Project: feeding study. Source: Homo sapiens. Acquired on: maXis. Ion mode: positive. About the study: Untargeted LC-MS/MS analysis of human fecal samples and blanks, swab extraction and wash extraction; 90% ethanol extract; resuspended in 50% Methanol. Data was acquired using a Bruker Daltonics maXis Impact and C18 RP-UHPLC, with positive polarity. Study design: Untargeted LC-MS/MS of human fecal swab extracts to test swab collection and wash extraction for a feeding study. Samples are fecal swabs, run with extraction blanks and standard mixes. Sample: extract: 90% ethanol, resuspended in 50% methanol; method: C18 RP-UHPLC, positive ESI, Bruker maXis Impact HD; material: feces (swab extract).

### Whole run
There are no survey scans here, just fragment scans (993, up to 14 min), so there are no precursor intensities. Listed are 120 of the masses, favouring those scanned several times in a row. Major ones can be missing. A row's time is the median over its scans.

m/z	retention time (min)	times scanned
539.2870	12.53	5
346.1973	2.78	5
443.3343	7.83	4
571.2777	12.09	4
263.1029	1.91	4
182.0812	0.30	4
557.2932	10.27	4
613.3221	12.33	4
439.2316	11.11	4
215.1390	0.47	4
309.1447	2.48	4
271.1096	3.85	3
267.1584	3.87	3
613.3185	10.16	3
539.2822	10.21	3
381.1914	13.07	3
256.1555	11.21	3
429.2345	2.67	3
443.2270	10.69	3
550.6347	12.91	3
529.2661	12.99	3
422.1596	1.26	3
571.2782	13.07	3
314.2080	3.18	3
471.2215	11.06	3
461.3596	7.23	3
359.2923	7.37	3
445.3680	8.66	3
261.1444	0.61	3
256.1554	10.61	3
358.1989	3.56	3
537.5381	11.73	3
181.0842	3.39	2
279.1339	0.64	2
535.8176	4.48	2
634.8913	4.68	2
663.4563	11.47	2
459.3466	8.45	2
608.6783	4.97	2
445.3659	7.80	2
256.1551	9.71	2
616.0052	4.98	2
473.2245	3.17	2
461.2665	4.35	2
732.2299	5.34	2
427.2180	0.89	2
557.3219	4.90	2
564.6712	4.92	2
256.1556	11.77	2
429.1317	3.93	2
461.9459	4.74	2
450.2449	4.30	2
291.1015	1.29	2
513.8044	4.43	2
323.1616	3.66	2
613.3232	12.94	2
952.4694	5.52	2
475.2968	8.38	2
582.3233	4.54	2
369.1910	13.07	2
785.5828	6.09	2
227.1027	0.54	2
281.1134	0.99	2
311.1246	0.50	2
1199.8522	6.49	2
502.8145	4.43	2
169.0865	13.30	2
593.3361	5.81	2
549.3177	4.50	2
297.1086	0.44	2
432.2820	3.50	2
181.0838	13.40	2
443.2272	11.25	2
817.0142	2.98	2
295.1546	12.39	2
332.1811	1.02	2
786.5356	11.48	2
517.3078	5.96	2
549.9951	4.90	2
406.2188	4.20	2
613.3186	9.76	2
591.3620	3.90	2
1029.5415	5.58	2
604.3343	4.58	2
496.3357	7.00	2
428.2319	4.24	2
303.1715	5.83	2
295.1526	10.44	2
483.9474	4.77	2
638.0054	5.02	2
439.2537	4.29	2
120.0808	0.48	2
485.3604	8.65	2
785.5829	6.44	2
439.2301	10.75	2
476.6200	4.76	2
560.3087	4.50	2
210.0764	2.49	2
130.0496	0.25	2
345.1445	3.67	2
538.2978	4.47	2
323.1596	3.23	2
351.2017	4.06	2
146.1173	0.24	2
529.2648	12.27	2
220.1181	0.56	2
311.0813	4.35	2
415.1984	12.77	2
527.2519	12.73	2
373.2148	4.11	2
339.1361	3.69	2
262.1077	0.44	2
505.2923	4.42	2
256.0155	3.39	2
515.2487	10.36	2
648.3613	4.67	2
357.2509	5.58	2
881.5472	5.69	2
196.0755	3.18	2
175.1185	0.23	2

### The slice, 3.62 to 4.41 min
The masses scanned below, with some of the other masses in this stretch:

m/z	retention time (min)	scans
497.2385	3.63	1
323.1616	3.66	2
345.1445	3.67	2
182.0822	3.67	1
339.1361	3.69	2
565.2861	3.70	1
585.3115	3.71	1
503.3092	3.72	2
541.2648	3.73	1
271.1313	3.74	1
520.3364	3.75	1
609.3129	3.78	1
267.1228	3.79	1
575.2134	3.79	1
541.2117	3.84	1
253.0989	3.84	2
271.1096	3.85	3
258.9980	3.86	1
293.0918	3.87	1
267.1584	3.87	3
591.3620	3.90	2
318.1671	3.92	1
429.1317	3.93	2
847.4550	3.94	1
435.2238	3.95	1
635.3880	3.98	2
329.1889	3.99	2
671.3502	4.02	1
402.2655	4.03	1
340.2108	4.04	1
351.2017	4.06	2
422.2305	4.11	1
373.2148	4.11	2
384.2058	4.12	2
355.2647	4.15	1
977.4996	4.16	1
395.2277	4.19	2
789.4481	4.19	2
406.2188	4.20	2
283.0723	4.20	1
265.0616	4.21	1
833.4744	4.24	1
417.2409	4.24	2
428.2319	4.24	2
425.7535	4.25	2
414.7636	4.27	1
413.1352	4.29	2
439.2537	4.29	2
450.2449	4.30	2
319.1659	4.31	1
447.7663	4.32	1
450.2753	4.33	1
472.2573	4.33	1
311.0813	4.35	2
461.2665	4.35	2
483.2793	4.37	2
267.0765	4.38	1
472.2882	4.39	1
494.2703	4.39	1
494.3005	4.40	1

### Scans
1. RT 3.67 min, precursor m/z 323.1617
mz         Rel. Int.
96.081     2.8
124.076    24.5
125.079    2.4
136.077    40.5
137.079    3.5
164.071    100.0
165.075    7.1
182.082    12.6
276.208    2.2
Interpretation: Best ion formula, uncertain: C16H23N2O5+. Estimated probability 0.51.
Peak formulas, by exact mass: 182.082 C9H12NO3+ (loss of C7H11NO2); 164.071 C9H10NO2+ (loss of C7H13NO3); 136.077 C8H10NO+ (loss of C8H13NO4); 124.076 C7H10NO+ (loss of C9H13NO4)

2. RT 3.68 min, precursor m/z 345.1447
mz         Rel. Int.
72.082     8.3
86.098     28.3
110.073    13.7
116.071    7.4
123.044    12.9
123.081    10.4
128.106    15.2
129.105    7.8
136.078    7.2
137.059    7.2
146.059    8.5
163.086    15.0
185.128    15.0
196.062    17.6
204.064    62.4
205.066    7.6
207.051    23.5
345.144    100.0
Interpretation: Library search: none. No formula scored well. By mass alone: 116.071 C5H10NO2+, 86.098 C5H12N+, 72.082 C4H10N+. Often a marker: 86.098 (leucine or isoleucine immonium); isomers are possible.

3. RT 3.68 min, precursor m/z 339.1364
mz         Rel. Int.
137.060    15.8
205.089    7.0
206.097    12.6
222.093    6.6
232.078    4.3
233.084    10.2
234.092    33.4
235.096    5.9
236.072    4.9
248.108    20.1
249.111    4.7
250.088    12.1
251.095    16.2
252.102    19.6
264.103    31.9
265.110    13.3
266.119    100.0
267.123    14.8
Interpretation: Tentatively COc1cc(C2NC(C(=O)O)Cc3c2[nH]c2ccccc32)ccc1O or a related isomer (C19H18N2O4, [M+H]+). Estimated probability 0.52. Class: Harmala alkaloids. This scan alone may not settle the call.
Peak formulas, by exact mass: 266.119 C17H16NO2+ (loss of C2H3NO2); 264.103 C17H14NO2+ (loss of C2H5NO2); 252.102 C16H14NO2+ (loss of C3H5NO2); 250.088 C16H12NO2+ (loss of C3H7NO2); 248.108 C17H14NO+ (loss of C2H5NO3); 236.072 C15H10NO2+ (loss of C4H9NO2); 234.092 C16H12NO+ (loss of C3H7NO3); 232.078 C16H10NO+ (loss of C3H9NO3); 222.093 C15H12NO+ (loss of C4H7NO3); 206.097 C15H12N+ (loss of C4H7NO4); 137.060 C8H9O2+
Ranked candidates for C19H18N2O4 [M+H]+: COc1cc(C2NC(C(=O)O)Cc3c2[nH]c2ccccc32)ccc1O (33%); COc1ccc(C2NC(C(=O)O)Cc3c2[nH]c2ccccc32)cc1O (17%); none of these (50%)

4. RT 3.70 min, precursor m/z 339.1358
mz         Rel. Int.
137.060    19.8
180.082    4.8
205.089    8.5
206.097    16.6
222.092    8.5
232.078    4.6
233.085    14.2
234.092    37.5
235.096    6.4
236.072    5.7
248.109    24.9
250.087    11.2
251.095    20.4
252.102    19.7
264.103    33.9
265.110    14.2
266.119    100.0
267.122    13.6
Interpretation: Composition C19H19N2O4+; not identified further. Estimated probability 1.00. Class: Harmala alkaloids.
Peak formulas, by exact mass: 266.119 C17H16NO2+ (loss of C2H3NO2); 264.103 C17H14NO2+ (loss of C2H5NO2); 252.102 C16H14NO2+ (loss of C3H5NO2); 250.087 C16H12NO2+ (loss of C3H7NO2); 248.109 C17H14NO+ (loss of C2H5NO3); 236.072 C15H10NO2+ (loss of C4H9NO2); 234.092 C16H12NO+ (loss of C3H7NO3); 232.078 C16H10NO+ (loss of C3H9NO3); 222.092 C15H12NO+ (loss of C4H7NO3); 206.097 C15H12N+ (loss of C4H7NO4); 180.082 C13H10N+ (loss of C6H9NO4); 137.060 C8H9O2+

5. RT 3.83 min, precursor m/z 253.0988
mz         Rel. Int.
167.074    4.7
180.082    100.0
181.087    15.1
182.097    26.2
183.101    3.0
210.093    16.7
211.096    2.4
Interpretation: Composition C15H13N2O2+; not identified further. Estimated probability 1.00. Class: Benzazepines.
Peak formulas, by exact mass: 210.093 C14H12NO+ (loss of HNCO); 182.097 C13H12N+ (loss of C2HNO2); 180.082 C13H10N+ (loss of C2H3NO2)

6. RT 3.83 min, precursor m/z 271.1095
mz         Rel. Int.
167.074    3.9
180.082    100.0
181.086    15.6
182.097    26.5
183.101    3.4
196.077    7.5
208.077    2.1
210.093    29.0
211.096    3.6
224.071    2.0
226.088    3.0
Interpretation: Neutral formula C15H14N2O3 ([M+H]+); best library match 10,11-Dihydro-10,11-dihydroxycarbamazepine, SMILES c1cccc2c1C(O)C(O)c1ccccc1N2C(N)=O.
Peak formulas, by exact mass: 210.093 C14H12NO+ (loss of CH3NO2); 208.077 C14H10NO+ (loss of CH5NO2); 182.097 C13H12N+ (loss of C2H3NO3); 180.082 C13H10N+ (loss of C2H5NO3)

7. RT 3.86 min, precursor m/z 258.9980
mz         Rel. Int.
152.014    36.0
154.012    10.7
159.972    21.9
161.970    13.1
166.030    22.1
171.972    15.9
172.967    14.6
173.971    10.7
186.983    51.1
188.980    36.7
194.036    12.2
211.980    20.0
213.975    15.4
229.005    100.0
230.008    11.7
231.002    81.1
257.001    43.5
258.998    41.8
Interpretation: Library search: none. No formula scored well. Mass differences fit CO to 231.002, CH3NO to 213.975.

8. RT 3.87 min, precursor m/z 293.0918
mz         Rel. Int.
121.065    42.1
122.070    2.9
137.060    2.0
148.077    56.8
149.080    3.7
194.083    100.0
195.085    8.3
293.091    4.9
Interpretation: Appears at about the same time as scan 6, and the two masses fit one molecule, C15H14N2O3, as [M+H]+ there and [M+Na]+ here. [M+Na]+ of C15H14N2O3; best candidate, uncertain: 10,11-Dihydro-10,11-dihydroxycarbamazepine, NC(=O)N1c2ccccc2C(O)C(O)c2ccccc21. Estimated probability 0.53. Class: Benzazepines. This ion alone may not settle the call.
Peak formulas, by exact mass: 293.091 C15H14N2NaO3+ (precursor); 194.083 C10H12NO3+ (loss of C5H2NNa); 148.077 C9H10NO+ (loss of C6H4NNaO2); 121.065 C8H9O+ (loss of C7H5N2NaO2)

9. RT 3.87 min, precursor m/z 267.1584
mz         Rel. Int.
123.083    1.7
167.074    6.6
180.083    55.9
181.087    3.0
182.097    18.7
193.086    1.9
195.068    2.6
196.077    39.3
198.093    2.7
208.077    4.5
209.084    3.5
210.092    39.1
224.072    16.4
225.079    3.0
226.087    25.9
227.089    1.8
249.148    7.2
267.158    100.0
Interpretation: Probably not a sample metabolite as such: calcium adduct ion, CaC9H27N2O4+. Estimated probability 0.82.

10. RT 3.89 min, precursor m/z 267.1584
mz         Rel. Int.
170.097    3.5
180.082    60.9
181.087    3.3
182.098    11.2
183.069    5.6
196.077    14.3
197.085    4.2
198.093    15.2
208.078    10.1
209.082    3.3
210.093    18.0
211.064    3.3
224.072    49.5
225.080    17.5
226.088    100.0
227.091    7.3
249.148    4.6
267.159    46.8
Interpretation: Probably not a sample metabolite as such: calcium adduct ion, CaC9H27N2O4+. Estimated probability 0.82.

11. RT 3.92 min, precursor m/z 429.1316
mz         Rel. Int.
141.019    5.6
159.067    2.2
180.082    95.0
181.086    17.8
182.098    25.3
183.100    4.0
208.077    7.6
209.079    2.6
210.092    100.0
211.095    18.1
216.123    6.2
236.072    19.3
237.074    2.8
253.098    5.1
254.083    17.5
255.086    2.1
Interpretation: Likely formula C21H20N2O8 ([M+H]+, ion C21H21N2O8+). Estimated probability 0.94.
Peak formulas, by exact mass: 254.083 C15H12NO3+ (loss of C6H9NO5); 253.098 C15H13N2O2+ (loss of C6H8O6); 236.072 C15H10NO2+ (loss of C6H11NO6); 210.092 C14H12NO+; 208.077 C14H10NO+; 182.098 C13H12N+; 180.082 C13H10N+; 141.019 C6H5O4+
Ranked candidates for C21H20N2O8 [M+H]+: O=C(O)C1OC(NC(=O)N2c3ccccc3C3OC3c3ccccc32)C(O)C(O)C1O (41%); O=C1Cc2ccccc2N(C(=O)NC2OC(C(=O)O)C(O)C(O)C2O)c2ccccc21 (12%); NC(=O)N1c2ccccc2C=C(OC2OC(C(=O)O)C(O)C(O)C2O)c2ccccc21 (9%); none of these (38%)

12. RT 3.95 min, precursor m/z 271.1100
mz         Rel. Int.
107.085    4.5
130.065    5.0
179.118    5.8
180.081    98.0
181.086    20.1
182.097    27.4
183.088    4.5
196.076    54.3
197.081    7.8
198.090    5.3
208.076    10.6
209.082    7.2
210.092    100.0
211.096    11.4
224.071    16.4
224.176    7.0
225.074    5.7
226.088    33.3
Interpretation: [M+H]+ of C15H14N2O3; best candidate, uncertain: 10,11-Dihydro-10,11-dihydroxycarbamazepine, NC(=O)N1c2ccccc2C(O)C(O)c2ccccc21. Estimated probability 0.55.
Peak formulas, by exact mass: 226.088 C14H12NO2+ (loss of CH3NO); 224.071 C14H10NO2+ (loss of CH5NO); 210.092 C14H12NO+ (loss of CH3NO2); 208.076 C14H10NO+ (loss of CH5NO2); 198.090 C13H12NO+ (loss of C2H3NO2); 196.076 C13H10NO+ (loss of C2H5NO2); 182.097 C13H12N+ (loss of C2H3NO3); 180.081 C13H10N+ (loss of C2H5NO3); 130.065 C9H8N+ (loss of C6H7NO3); 107.085 C8H11+ (loss of C7H4N2O3)
Ranked candidates: 10,11-Dihydro-10,11-dihydroxycarbamazepine, NC(=O)N1c2ccccc2C(O)C(O)c2ccccc21 as [M+H]+ (55%); O=C(O)N1c2ccccc2C2OC2c2ccccc21 as [M+NH4]+ (in silico) (7%); none of these (38%)

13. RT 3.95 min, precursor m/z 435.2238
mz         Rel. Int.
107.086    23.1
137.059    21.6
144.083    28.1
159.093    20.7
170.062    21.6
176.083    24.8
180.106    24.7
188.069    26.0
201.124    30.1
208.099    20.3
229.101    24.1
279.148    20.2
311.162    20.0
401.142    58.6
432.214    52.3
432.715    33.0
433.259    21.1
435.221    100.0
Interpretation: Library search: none. No formula scored well. By mass alone: 107.086 C8H11+.

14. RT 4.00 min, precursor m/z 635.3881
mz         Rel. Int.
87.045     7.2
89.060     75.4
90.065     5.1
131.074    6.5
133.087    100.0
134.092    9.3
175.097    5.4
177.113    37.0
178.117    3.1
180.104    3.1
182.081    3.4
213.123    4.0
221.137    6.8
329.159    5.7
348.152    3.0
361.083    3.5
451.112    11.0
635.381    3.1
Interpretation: Likely HO-PEG14-OH, OCCOCCOCCOCCOCCOCCOCCOCCOCCOCCOCCOCCOCCOCCO (C28H58O15, [M+H]+). Estimated probability 0.79. Class: Organooxygen compounds.
Peak formulas, by exact mass: 635.381 C28H59O15+ (precursor); 329.159 C16H25O7+; 221.137 C10H21O5+ (piece *CCOCCOCCOCCOCCO); 177.113 C8H17O4+ (piece *CCOCCOCCOCCO); 175.097 C8H15O4+; 133.087 C6H13O3+ (piece *CCOCCOCCO); 89.060 C4H9O2+ (piece *CCOCCO); 87.045 C4H7O2+
Ranked candidates for C28H58O15 [M+H]+: HO-PEG14-OH, OCCOCCOCCOCCOCCOCCOCCOCCOCCOCCOCCOCCOCCOCCO (79%); none of these (21%)

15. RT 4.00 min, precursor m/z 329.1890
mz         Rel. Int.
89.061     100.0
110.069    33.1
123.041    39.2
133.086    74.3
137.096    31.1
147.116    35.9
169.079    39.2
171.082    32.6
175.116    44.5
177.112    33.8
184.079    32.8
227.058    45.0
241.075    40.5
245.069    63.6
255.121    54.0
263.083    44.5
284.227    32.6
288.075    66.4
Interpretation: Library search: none. No formula scored well.

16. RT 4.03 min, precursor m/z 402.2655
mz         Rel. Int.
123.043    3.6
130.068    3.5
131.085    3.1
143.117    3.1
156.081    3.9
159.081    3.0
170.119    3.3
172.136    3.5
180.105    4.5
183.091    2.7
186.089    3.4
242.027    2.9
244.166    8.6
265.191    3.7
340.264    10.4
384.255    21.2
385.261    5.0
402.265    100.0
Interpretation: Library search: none. No formula scored well. Mass differences fit H2O to 384.255. By mass alone: 156.081 C11H10N+.

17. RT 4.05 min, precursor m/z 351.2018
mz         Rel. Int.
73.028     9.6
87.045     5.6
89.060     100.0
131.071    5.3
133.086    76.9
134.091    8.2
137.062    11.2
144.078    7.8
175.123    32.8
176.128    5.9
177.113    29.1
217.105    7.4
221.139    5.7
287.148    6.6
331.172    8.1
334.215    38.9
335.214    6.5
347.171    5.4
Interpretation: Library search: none. No formula scored well. By mass alone: 89.060 C4H9O2+, 87.045 C4H7O2+, 73.028 C3H5O2+. Often a marker: 89.060 (polyethylene glycol unit); isomers are possible.

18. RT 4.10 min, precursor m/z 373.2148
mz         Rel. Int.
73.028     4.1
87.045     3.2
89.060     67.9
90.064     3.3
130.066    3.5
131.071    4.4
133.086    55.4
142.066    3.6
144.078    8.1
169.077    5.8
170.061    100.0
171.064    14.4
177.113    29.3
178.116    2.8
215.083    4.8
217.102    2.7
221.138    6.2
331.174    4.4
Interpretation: Probably not a sample metabolite as such: magnesium adduct ion, MgC17H35NO4S+. Estimated probability 0.54.

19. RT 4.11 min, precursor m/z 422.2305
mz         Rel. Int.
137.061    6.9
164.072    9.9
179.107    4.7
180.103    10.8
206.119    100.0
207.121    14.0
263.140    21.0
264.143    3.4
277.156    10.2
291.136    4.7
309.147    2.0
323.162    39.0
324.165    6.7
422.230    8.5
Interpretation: Likely formula C21H31N3O6 ([M+H]+, ion C21H32N3O6+). This scan alone may not settle the call. Estimated probability 0.71.
Peak formulas, by exact mass: 422.230 C21H32N3O6+ (precursor); 323.162 C16H23N2O5+ (loss of C5H9NO); 291.136 C15H19N2O4+ (loss of C6H13NO2); 277.156 C15H21N2O3+ (loss of C6H11NO3); 263.140 C14H19N2O3+ (loss of C7H13NO3); 206.119 C12H16NO2+; 180.103 C10H14NO2+; 179.107 C11H15O2+; 164.072 C9H10NO2+; 137.061 C8H9O2+

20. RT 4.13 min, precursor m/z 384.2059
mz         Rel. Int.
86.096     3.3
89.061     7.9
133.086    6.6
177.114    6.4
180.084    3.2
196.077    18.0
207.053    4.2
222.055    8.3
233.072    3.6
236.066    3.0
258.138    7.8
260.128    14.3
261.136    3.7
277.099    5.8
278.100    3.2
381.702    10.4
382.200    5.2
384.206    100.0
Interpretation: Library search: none. No formula scored well. By mass alone: 86.096 C5H12N+. Often a marker: 86.096 (leucine or isoleucine immonium); isomers are possible.

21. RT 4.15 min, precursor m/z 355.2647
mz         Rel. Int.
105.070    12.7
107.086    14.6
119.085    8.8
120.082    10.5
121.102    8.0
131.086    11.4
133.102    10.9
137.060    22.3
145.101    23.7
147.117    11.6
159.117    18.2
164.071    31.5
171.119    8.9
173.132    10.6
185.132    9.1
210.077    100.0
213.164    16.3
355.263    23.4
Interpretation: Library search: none. No formula scored well. By mass alone: 147.117 C11H15+, 145.101 C11H13+, 133.102 C10H13+, 131.086 C10H11+, 121.102 C9H13+, 120.082 C8H10N+, 107.086 C8H11+, 105.070 C8H9+.

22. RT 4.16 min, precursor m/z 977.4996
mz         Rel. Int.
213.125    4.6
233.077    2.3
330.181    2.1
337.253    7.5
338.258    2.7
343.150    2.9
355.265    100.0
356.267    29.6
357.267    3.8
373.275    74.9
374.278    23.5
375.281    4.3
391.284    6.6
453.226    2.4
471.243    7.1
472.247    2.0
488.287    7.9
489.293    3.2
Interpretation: Composition C48H81O16S2+; not identified further. Estimated probability 1.00. Class: Steroids and steroid derivatives.
Peak formulas, by exact mass: 391.284 C24H39O4+; 337.253 C24H33O+
Ranked candidates for C24H40O8S [2M+H]+: Cholic acid 3-sulfate, CC(CCC(=O)O)C1CCC2C3C(O)CC4CC(OS(=O)(=O)O)CCC4(C)C3CC(O)C12C (13%); none of these (87%)

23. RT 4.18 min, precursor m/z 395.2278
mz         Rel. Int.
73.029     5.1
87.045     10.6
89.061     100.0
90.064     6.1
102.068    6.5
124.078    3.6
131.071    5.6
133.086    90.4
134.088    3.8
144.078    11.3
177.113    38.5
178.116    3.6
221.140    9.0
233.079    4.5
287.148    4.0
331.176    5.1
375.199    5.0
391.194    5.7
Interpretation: Probably not a sample metabolite as such: magnesium adduct ion, MgC18H33N3O5+. Estimated probability 0.52.

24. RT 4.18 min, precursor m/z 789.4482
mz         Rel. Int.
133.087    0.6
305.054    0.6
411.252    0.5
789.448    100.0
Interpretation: Best ion formula, uncertain: C34H70NaO18+. This scan alone may not settle the call. Estimated probability 0.85.
Peak formulas, by exact mass: 789.448 C34H70NaO18+ (precursor); 133.087 C6H13O3+

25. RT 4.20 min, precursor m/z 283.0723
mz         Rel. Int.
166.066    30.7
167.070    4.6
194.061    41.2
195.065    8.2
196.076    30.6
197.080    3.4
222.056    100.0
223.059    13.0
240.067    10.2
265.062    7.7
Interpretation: C15H10N2O4, [M+H]+, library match (level 2). SMILES O=C(O)c1ccccc1-n1c(=O)[nH]c(=O)c2ccccc21.
Peak formulas, by exact mass: 265.062 C15H9N2O3+ (loss of H2O); 240.067 C14H10NO3+ (loss of HNCO); 222.056 C14H8NO2+ (loss of CH3NO2); 196.076 C13H10NO+ (loss of C2HNO3); 194.061 C13H8NO+ (loss of C2H3NO3); 166.066 C12H8N+ (loss of C3H3NO4)

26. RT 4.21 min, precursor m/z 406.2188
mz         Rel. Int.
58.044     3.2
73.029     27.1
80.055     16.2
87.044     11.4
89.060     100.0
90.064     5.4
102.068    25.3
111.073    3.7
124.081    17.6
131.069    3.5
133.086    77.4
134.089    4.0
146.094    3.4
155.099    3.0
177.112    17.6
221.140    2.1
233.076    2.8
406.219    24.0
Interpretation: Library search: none. No formula scored well. By mass alone: 89.060 C4H9O2+, 87.044 C4H7O2+, 73.029 C3H5O2+. Often a marker: 89.060 (polyethylene glycol unit); isomers are possible.

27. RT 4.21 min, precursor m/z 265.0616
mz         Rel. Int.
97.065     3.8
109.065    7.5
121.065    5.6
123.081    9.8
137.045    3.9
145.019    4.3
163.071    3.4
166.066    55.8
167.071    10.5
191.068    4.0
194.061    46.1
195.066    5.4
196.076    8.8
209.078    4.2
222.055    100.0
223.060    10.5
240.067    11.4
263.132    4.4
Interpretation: Elutes with scan 25, and the two masses fit one molecule, C15H10N2O4, as [M+H]+ there and [M+H-H2O]+ here. So this ion is probably C15H9N2O3+.
Peak formulas, by exact mass: 222.055 C14H8NO2+ (loss of HNCO); 194.061 C13H8NO+ (loss of C2HNO2); 166.066 C12H8N+ (loss of C3HNO3)

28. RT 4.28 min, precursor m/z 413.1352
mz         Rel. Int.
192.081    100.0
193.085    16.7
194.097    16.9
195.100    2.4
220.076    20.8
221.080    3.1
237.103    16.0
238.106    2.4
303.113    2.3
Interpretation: Tentatively carbamazepine N-glucuronide, O=C(O)C1OC(NC(=O)N2c3ccccc3C=Cc3ccccc32)C(O)C(O)C1O or a related isomer (C21H20N2O7, [M+H]+). Estimated probability 0.51.
Peak formulas, by exact mass: 237.103 C15H13N2O+ (loss of C6H8O6); 220.076 C15H10NO+ (loss of C6H11NO6); 194.097 C14H12N+; 192.081 C14H10N+
Ranked candidates for C21H20N2O7 [M+H]+: carbamazepine N-glucuronide, O=C(O)C1OC(NC(=O)N2c3ccccc3C=Cc3ccccc32)C(O)C(O)C1O (44%); O=C(O)C1OC(O)C(NC(=O)N2c3ccccc3C=Cc3ccccc32)C(O)C1O (in silico) (3%); none of these (53%)

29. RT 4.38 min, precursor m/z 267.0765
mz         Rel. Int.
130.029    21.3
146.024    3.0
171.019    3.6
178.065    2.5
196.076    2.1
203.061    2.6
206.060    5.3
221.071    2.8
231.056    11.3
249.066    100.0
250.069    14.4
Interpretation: Best ion formula, uncertain: C15H11N2O3+. Estimated probability 0.76.
Peak formulas, by exact mass: 249.066 C15H9N2O2+ (loss of H2O); 206.060 C14H8NO+ (loss of CH3NO2)

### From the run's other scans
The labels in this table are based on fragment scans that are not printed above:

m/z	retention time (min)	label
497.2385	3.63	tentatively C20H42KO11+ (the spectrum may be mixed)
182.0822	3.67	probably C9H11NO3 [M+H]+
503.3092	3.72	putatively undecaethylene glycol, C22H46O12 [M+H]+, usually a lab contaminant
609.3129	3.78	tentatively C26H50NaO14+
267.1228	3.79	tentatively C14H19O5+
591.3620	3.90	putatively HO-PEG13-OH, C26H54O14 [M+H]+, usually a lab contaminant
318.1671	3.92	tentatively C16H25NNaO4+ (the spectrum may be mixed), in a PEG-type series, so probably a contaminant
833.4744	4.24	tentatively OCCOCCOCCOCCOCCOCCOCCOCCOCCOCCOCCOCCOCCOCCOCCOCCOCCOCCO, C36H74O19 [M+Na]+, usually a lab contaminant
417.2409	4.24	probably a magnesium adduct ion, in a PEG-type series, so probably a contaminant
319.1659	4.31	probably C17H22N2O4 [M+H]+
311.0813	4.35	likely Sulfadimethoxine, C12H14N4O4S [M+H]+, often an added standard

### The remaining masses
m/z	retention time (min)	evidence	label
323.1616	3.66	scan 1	tentatively C16H23N2O5+
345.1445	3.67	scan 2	unassigned
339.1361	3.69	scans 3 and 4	tentatively COc1cc(C2NC(C(=O)O)Cc3c2[nH]c2ccccc32)ccc1O or an isomer, C19H18N2O4 [M+H]+
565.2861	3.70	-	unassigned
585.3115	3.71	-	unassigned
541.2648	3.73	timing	probably [M+K]+ of the molecule that gives 503.3092 (putatively undecaethylene glycol), usually a lab contaminant
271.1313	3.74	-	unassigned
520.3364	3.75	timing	probably [M+NH4]+ of the molecule that gives 503.3092 (putatively undecaethylene glycol), usually a lab contaminant
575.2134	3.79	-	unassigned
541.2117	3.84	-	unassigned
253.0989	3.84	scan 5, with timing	probably [M+H-H2O]+ of the molecule that gives 271.1096 (putatively 10,11-Dihydro-10,11-dihydroxycarbamazepine)
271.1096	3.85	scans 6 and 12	putatively 10,11-Dihydro-10,11-dihydroxycarbamazepine, C15H14N2O3 [M+H]+
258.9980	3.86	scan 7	unassigned
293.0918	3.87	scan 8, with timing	probably [M+Na]+ of the molecule that gives 271.1096 (putatively 10,11-Dihydro-10,11-dihydroxycarbamazepine)
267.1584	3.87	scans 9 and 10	probably a calcium adduct ion
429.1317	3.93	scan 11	probably C21H20N2O8 [M+H]+
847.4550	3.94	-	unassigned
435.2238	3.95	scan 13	unassigned
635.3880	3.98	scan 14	likely HO-PEG14-OH, C28H58O15 [M+H]+, usually a lab contaminant
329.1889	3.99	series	likely an ethoxylated polymer, in a series 44.026 Da apart in neutral mass
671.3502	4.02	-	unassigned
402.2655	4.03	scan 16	unassigned
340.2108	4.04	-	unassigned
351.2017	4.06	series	likely an ethoxylated polymer, in a series 44.026 Da apart in neutral mass
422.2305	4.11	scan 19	probably C21H31N3O6 [M+H]+
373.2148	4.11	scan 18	probably a magnesium adduct ion, in a PEG-type series, so probably a contaminant
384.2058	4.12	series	likely an ethoxylated polymer, in a series 44.026 Da apart in neutral mass
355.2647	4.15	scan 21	unassigned
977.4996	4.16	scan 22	C48H81O16S2+
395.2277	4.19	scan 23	probably a magnesium adduct ion, in a PEG-type series, so probably a contaminant
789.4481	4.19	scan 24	tentatively C34H70NaO18+
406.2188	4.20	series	likely an ethoxylated polymer, in a series 44.026 Da apart in neutral mass
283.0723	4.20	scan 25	putatively O=C(O)c1ccccc1-n1c(=O)[nH]c(=O)c2ccccc21, C15H10N2O4 [M+H]+
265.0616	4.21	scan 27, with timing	probably [M+H-H2O]+ of the molecule that gives 283.0723 (putatively O=C(O)c1ccccc1-n1c(=O)[nH]c(=O)c2ccccc21)
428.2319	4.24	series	likely an ethoxylated polymer, in a series 44.026 Da apart in neutral mass
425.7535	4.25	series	likely an ethoxylated polymer, in a series 44.026 Da apart in neutral mass
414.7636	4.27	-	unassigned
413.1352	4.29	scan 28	tentatively carbamazepine N-glucuronide or an isomer, C21H20N2O7 [M+H]+
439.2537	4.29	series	likely an ethoxylated polymer, in a series 44.026 Da apart in neutral mass
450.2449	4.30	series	likely an ethoxylated polymer, in a series 44.026 Da apart in neutral mass
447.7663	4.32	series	likely an ethoxylated polymer, in a series 44.026 Da apart in neutral mass
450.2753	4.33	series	likely an ethoxylated polymer, in a series 44.026 Da apart in neutral mass
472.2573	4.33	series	likely an ethoxylated polymer, in a series 44.026 Da apart in neutral mass
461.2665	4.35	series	likely an ethoxylated polymer, in a series 44.026 Da apart in neutral mass
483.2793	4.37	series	likely an ethoxylated polymer, in a series 44.026 Da apart in neutral mass
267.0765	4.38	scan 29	tentatively C15H11N2O3+
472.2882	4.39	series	likely an ethoxylated polymer, in a series 44.026 Da apart in neutral mass
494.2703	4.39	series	likely an ethoxylated polymer, in a series 44.026 Da apart in neutral mass
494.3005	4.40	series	likely an ethoxylated polymer, in a series 44.026 Da apart in neutral mass

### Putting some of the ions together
- At 3.72 min, 3 masses probably come from one molecule, putatively undecaethylene glycol (C22H46O12), usually a lab contaminant: 503.3092 [M+H]+, 520.3364 [M+NH4]+ and 541.2648 [M+K]+.
- At 3.85 min, 3 masses probably come from one molecule, putatively 10,11-Dihydro-10,11-dihydroxycarbamazepine (C15H14N2O3): 271.1096 [M+H]+, 293.0918 [M+Na]+ and 253.0989 [M+H-H2O]+.
- At 4.20 min, 2 masses probably come from one molecule, putatively O=C(O)c1ccccc1-n1c(=O)[nH]c(=O)c2ccccc21 (C15H10N2O4): 283.0723 [M+H]+ and 265.0616 [M+H-H2O]+.